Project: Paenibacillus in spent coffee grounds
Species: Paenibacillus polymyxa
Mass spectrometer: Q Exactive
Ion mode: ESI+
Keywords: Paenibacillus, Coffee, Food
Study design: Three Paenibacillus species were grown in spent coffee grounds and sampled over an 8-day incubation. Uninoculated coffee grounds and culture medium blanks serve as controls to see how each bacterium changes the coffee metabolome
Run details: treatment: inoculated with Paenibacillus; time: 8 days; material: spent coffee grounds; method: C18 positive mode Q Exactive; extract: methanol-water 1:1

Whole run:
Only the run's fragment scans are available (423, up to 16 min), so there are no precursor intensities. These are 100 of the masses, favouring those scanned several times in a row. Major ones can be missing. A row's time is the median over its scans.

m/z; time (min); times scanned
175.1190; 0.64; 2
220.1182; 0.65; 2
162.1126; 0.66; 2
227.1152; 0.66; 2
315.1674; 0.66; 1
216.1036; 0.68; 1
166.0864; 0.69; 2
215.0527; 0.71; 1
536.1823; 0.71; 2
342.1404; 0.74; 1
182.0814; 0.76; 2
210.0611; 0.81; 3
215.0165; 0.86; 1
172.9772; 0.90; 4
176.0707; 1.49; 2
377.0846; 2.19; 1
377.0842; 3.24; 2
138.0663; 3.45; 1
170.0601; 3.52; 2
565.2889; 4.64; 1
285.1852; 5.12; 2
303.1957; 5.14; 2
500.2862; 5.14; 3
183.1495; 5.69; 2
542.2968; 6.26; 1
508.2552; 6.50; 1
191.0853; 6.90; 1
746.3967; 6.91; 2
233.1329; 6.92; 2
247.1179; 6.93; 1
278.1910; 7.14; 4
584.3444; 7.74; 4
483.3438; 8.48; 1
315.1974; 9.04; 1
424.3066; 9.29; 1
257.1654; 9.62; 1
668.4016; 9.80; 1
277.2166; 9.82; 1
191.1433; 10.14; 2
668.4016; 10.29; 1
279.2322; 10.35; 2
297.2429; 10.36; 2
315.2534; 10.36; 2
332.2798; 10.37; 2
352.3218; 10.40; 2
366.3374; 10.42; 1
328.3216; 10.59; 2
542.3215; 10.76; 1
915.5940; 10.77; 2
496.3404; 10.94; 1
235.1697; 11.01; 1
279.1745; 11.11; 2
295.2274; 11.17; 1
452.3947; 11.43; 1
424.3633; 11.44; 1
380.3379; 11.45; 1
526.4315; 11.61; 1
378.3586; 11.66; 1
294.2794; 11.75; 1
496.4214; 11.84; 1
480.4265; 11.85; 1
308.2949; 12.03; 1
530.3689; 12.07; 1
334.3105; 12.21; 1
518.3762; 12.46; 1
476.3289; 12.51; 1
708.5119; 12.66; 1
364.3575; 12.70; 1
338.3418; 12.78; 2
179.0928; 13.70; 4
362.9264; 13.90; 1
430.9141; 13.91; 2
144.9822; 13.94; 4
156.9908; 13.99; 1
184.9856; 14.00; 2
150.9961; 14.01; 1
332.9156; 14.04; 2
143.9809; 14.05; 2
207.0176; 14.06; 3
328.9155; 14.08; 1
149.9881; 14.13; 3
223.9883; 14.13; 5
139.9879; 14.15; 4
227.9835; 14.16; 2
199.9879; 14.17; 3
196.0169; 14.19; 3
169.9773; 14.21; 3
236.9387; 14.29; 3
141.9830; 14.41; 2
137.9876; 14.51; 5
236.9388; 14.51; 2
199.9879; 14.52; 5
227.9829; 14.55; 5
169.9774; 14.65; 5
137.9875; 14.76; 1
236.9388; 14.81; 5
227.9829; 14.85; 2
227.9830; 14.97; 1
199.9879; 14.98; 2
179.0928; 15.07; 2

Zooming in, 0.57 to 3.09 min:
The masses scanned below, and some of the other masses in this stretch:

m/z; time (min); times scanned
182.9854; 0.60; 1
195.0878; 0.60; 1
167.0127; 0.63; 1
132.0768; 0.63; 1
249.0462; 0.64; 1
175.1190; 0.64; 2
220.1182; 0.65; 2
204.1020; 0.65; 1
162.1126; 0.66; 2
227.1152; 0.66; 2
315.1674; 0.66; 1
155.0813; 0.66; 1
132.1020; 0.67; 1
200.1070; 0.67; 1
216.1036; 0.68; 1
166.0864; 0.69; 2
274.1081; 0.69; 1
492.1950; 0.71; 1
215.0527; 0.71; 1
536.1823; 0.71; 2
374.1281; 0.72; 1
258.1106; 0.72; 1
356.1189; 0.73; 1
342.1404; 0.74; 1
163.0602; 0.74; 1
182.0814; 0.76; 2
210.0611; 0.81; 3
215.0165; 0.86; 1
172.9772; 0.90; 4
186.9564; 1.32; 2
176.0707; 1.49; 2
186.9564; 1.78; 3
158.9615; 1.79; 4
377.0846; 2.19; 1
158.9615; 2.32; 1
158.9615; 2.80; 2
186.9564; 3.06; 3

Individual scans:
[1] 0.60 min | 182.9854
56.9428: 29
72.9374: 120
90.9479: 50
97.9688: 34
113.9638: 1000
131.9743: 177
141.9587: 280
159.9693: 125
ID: Reads as inorganic or metal-containing ion.

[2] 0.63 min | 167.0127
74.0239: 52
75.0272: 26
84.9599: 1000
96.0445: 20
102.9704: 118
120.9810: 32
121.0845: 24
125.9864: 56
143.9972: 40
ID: Probably not a sample metabolite as such: calcium adduct ion, CaC5H7N2O2+.

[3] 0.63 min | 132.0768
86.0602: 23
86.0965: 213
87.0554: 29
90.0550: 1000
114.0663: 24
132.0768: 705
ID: [M+H]+ of C4H9N3O2, probably Creatine, CN(CC(=O)O)C(=N)N. Likely class: Carboxylic acids and derivatives.
Annotated peaks:
  90.0550 C3H8NO2+ (loss of CH2N2)
  132.0768 precursor
Structure candidates for C4H9N3O2 [M+H]+, most likely first:
  Creatine, CN(CC(=O)O)C(=N)N (89%)
  none of these (11%)

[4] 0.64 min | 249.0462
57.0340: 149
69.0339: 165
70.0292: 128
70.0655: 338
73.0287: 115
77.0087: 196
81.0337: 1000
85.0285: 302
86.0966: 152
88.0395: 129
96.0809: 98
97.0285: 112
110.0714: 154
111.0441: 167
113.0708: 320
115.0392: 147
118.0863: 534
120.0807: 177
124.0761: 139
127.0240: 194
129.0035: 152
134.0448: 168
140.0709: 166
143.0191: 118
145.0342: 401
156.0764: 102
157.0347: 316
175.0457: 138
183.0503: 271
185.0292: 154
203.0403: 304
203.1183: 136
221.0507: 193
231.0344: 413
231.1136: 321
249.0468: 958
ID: Precursor loses H2O to 231.0344, CO to 221.0507, CH2O2 to 203.0403, CH2O2 + H2O to 185.0292. Fragments with one fitting formula: 113.0708 C5H9N2O+, 70.0292 C3H4NO+.

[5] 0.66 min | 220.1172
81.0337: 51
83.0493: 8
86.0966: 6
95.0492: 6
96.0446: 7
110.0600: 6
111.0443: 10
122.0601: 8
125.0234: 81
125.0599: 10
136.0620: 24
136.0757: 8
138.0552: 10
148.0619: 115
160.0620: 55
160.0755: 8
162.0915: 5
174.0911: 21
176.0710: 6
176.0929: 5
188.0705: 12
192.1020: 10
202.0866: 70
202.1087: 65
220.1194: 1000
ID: C10H14N5O+; most likely C10H13N5O as [M+H]+. No structure assigned. Likely class: Imidazopyrimidines.
Annotated peaks:
  81.0337 C5H5O+ (loss of C5H9N5)
  83.0493 C5H7O+ (loss of C5H7N5)
  95.0492 C6H7O+ (loss of C4H7N5)
  96.0446 C5H6NO+ (loss of C5H8N4)
  110.0600 C6H8NO+ (loss of C4H6N4)
  122.0601 C7H8NO+ (loss of C3H6N4)
  136.0620 C5H6N5+ (loss of C5H8O)
  136.0757 C8H10NO+ (loss of C2H4N4)
  148.0619 C6H6N5+ (loss of C4H8O)
  160.0620 C7H6N5+ (loss of C3H8O)
  174.0911 C9H10N4+•
  202.1087 C10H12N5+ (loss of H2O)
  220.1194 precursor
Structure candidates for C10H13N5O [M+H]+, most likely first:
  Zeatin, CC(=CCNc1nc[nH]c2ncnc1-2)CO (21%)
  none of these (79%)

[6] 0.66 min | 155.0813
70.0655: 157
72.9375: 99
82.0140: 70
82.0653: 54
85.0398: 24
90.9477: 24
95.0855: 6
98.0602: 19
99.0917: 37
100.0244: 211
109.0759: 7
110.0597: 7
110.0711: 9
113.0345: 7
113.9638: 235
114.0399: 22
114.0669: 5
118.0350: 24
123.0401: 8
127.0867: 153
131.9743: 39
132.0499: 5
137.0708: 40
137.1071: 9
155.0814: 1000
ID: Ion formula C7H11N2O2+; adduct and structure open.

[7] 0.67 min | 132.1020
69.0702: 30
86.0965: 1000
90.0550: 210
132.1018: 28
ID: Tentatively Leucine, CC(C)CC(N)C(=O)O or a related isomer (C6H13NO2, [M+H]+). Likely class: Carboxylic acids and derivatives.
Annotated peaks:
  86.0965 C5H12N+ (loss of CH2O2)
  90.0550 C3H8NO2+ (loss of C3H6)
  132.1018 precursor

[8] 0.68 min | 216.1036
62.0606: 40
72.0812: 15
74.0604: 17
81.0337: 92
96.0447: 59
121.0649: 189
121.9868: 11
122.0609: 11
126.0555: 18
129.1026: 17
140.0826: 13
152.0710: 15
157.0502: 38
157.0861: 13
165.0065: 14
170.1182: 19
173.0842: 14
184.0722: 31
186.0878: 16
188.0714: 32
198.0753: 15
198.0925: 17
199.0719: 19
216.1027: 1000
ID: Precursor loses C2H4 to 188.0714. Fragments with one fitting formula: 121.0649 C8H9O+, 96.0447 C5H6NO+, 81.0337 C5H5O+, 62.0606 C2H8NO+.

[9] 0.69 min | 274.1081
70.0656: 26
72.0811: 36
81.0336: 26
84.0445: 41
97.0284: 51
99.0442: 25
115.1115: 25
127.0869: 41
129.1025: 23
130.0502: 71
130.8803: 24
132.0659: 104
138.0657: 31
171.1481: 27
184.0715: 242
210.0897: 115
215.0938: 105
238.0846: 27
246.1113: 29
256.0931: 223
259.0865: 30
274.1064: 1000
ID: Fragments with one fitting formula: 130.0502 C5H8NO3+, 129.1025 C6H13N2O+, 127.0869 C6H11N2O+, 99.0442 C5H7O2+, 97.0284 C5H5O2+, 84.0445 C4H6NO+, 81.0336 C5H5O+, 72.0811 C4H10N+, 70.0656 C4H8N+.

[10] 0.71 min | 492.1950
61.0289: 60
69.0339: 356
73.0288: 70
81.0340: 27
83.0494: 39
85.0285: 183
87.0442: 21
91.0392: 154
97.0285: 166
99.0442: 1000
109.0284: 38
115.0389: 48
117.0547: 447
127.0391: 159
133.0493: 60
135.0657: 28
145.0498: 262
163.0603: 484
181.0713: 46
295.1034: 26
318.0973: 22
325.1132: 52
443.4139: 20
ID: Fragments with one fitting formula: 163.0603 C6H11O5+, 145.0498 C6H9O4+, 127.0391 C6H7O3+, 117.0547 C5H9O3+, 99.0442 C5H7O2+, 97.0285 C5H5O2+, 91.0392 C3H7O3+, 85.0285 C4H5O2+, 73.0288 C3H5O2+, 69.0339 C4H5O+, 61.0289 C2H5O2+.

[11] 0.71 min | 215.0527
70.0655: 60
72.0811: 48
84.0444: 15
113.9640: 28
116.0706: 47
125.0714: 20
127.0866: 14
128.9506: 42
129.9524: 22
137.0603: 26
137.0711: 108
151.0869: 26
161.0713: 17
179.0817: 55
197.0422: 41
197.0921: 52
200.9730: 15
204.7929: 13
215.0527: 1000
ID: Precursor loses H2O to 197.0422. Fragments with one fitting formula: 84.0444 C4H6NO+.

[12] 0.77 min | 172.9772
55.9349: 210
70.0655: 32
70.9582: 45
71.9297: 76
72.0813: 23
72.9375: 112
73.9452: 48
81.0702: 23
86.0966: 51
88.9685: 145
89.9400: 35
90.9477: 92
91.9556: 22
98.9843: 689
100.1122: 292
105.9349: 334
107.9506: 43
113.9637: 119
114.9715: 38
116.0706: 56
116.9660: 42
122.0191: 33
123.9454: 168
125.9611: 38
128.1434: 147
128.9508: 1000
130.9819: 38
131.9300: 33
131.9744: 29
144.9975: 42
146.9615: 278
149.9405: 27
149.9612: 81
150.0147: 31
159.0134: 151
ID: Reads as inorganic or metal-containing ion.

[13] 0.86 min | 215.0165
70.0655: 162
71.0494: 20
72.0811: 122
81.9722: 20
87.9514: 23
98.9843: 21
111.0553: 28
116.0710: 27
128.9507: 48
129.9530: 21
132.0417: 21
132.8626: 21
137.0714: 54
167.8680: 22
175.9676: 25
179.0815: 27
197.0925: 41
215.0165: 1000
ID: Reads as inorganic or metal-containing ion. A better scan would help confirm this.

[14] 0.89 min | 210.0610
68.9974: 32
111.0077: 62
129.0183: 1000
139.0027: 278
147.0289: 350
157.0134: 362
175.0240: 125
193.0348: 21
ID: Putatively Citric acid (C6H8O7, [M+NH4]+): O=C(O)CC(O)(CC(=O)O)C(=O)O. Belongs to Carboxylic acids and derivatives.
Annotated peaks:
  68.9974 C3HO2+
  111.0077 C5H3O3+
  129.0183 C5H5O4+
  147.0289 C5H7O5+ (loss of CH5NO2)
  157.0134 C6H5O5+ (loss of 2 H2O + NH3)
  175.0240 C6H7O6+ (loss of H2O + NH3)
  193.0348 C6H9O7+ (loss of NH3)

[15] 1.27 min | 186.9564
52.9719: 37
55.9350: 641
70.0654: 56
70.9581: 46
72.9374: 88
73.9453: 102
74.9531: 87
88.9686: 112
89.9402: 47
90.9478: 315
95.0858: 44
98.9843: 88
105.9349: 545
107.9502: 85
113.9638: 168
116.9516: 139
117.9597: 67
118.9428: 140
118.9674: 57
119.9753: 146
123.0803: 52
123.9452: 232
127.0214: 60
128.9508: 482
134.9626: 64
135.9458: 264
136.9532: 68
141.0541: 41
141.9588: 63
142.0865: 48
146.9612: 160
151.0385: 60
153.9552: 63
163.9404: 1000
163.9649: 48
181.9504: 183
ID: Reads as inorganic or metal-containing ion.

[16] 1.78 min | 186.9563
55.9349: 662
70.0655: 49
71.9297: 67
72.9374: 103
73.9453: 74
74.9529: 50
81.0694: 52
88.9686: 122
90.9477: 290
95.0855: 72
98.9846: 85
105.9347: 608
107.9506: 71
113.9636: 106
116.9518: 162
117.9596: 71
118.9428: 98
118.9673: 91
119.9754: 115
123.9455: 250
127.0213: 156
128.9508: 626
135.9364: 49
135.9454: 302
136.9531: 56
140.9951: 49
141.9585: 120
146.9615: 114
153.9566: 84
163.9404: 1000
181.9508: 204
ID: Reads as inorganic or metal-containing ion.

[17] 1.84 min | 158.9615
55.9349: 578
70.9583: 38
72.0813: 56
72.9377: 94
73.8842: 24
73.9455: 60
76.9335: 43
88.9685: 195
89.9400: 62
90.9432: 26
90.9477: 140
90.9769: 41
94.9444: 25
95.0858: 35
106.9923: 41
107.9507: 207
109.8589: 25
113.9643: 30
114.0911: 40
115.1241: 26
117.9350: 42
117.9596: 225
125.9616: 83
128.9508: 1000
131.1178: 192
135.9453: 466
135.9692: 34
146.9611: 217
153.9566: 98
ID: Reads as salt cluster ion.

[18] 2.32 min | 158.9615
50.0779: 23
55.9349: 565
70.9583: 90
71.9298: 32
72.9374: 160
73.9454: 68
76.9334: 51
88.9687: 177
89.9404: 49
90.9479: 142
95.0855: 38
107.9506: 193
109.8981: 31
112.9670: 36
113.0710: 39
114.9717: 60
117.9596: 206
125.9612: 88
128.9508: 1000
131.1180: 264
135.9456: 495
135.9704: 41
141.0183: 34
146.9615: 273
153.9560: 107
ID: Reads as salt cluster ion.

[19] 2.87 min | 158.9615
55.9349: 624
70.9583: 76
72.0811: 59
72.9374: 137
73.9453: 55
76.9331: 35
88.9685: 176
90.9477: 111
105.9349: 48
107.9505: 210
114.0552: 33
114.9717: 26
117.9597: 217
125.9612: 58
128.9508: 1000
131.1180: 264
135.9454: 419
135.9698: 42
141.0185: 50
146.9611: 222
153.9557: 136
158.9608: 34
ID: Reads as salt cluster ion.

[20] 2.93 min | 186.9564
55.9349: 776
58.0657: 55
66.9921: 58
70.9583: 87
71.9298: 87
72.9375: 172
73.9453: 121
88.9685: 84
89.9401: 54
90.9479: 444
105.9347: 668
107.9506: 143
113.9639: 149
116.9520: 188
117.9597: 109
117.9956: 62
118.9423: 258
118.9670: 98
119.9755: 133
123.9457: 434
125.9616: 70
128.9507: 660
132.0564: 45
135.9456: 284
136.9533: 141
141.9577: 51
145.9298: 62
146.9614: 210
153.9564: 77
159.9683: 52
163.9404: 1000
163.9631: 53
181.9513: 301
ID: Reads as inorganic or metal-containing ion.

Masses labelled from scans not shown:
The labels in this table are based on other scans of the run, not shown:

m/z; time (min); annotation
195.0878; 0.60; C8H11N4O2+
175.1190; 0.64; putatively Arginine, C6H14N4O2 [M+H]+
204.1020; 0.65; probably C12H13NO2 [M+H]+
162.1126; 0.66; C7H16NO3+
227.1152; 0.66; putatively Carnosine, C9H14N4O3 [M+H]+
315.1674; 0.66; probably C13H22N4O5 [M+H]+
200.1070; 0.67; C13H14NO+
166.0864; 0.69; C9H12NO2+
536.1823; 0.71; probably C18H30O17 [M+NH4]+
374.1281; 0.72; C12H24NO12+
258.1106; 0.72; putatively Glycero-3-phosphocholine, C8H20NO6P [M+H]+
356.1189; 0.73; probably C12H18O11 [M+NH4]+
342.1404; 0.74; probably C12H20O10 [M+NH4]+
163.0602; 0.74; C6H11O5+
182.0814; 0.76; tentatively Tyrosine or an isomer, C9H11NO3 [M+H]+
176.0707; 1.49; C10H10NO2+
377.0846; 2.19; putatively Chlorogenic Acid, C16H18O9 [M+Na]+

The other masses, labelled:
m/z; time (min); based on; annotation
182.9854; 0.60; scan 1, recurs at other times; probably an inorganic or metal-containing ion (perhaps background, or a peak's tail)
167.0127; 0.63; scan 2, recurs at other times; probably a calcium adduct ion (perhaps background, or a peak's tail)
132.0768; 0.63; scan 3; likely Creatine, C4H9N3O2 [M+H]+
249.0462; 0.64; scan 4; unlabelled
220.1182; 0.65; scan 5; probably C10H13N5O [M+H]+
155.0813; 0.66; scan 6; probably C7H11N2O2+
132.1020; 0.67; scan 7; tentatively Leucine or an isomer, C6H13NO2 [M+H]+
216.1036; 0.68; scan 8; unlabelled
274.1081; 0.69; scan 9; unlabelled
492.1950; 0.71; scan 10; unlabelled
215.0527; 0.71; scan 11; unlabelled
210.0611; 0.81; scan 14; putatively Citric acid, C6H8O7 [M+NH4]+
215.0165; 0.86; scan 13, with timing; probably [M+Na]+ of the molecule that gives 210.0611 (putatively Citric acid)
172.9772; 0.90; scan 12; probably an inorganic or metal-containing ion
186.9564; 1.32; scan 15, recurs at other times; probably an inorganic or metal-containing ion (perhaps background, or a peak's tail)
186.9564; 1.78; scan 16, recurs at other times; probably an inorganic or metal-containing ion (perhaps background, or a peak's tail)
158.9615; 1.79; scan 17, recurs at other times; probably a salt cluster ion (perhaps background, or a peak's tail)
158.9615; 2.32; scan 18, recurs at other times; probably a salt cluster ion (perhaps background, or a peak's tail)
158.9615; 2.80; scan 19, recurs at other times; probably a salt cluster ion (perhaps background, or a peak's tail)
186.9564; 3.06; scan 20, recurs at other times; probably an inorganic or metal-containing ion (perhaps background, or a peak's tail)

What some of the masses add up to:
- At 0.81 min, 2 masses probably come from one molecule, putatively Citric acid (C6H8O7): 210.0611 [M+NH4]+ and 215.0165 [M+Na]+.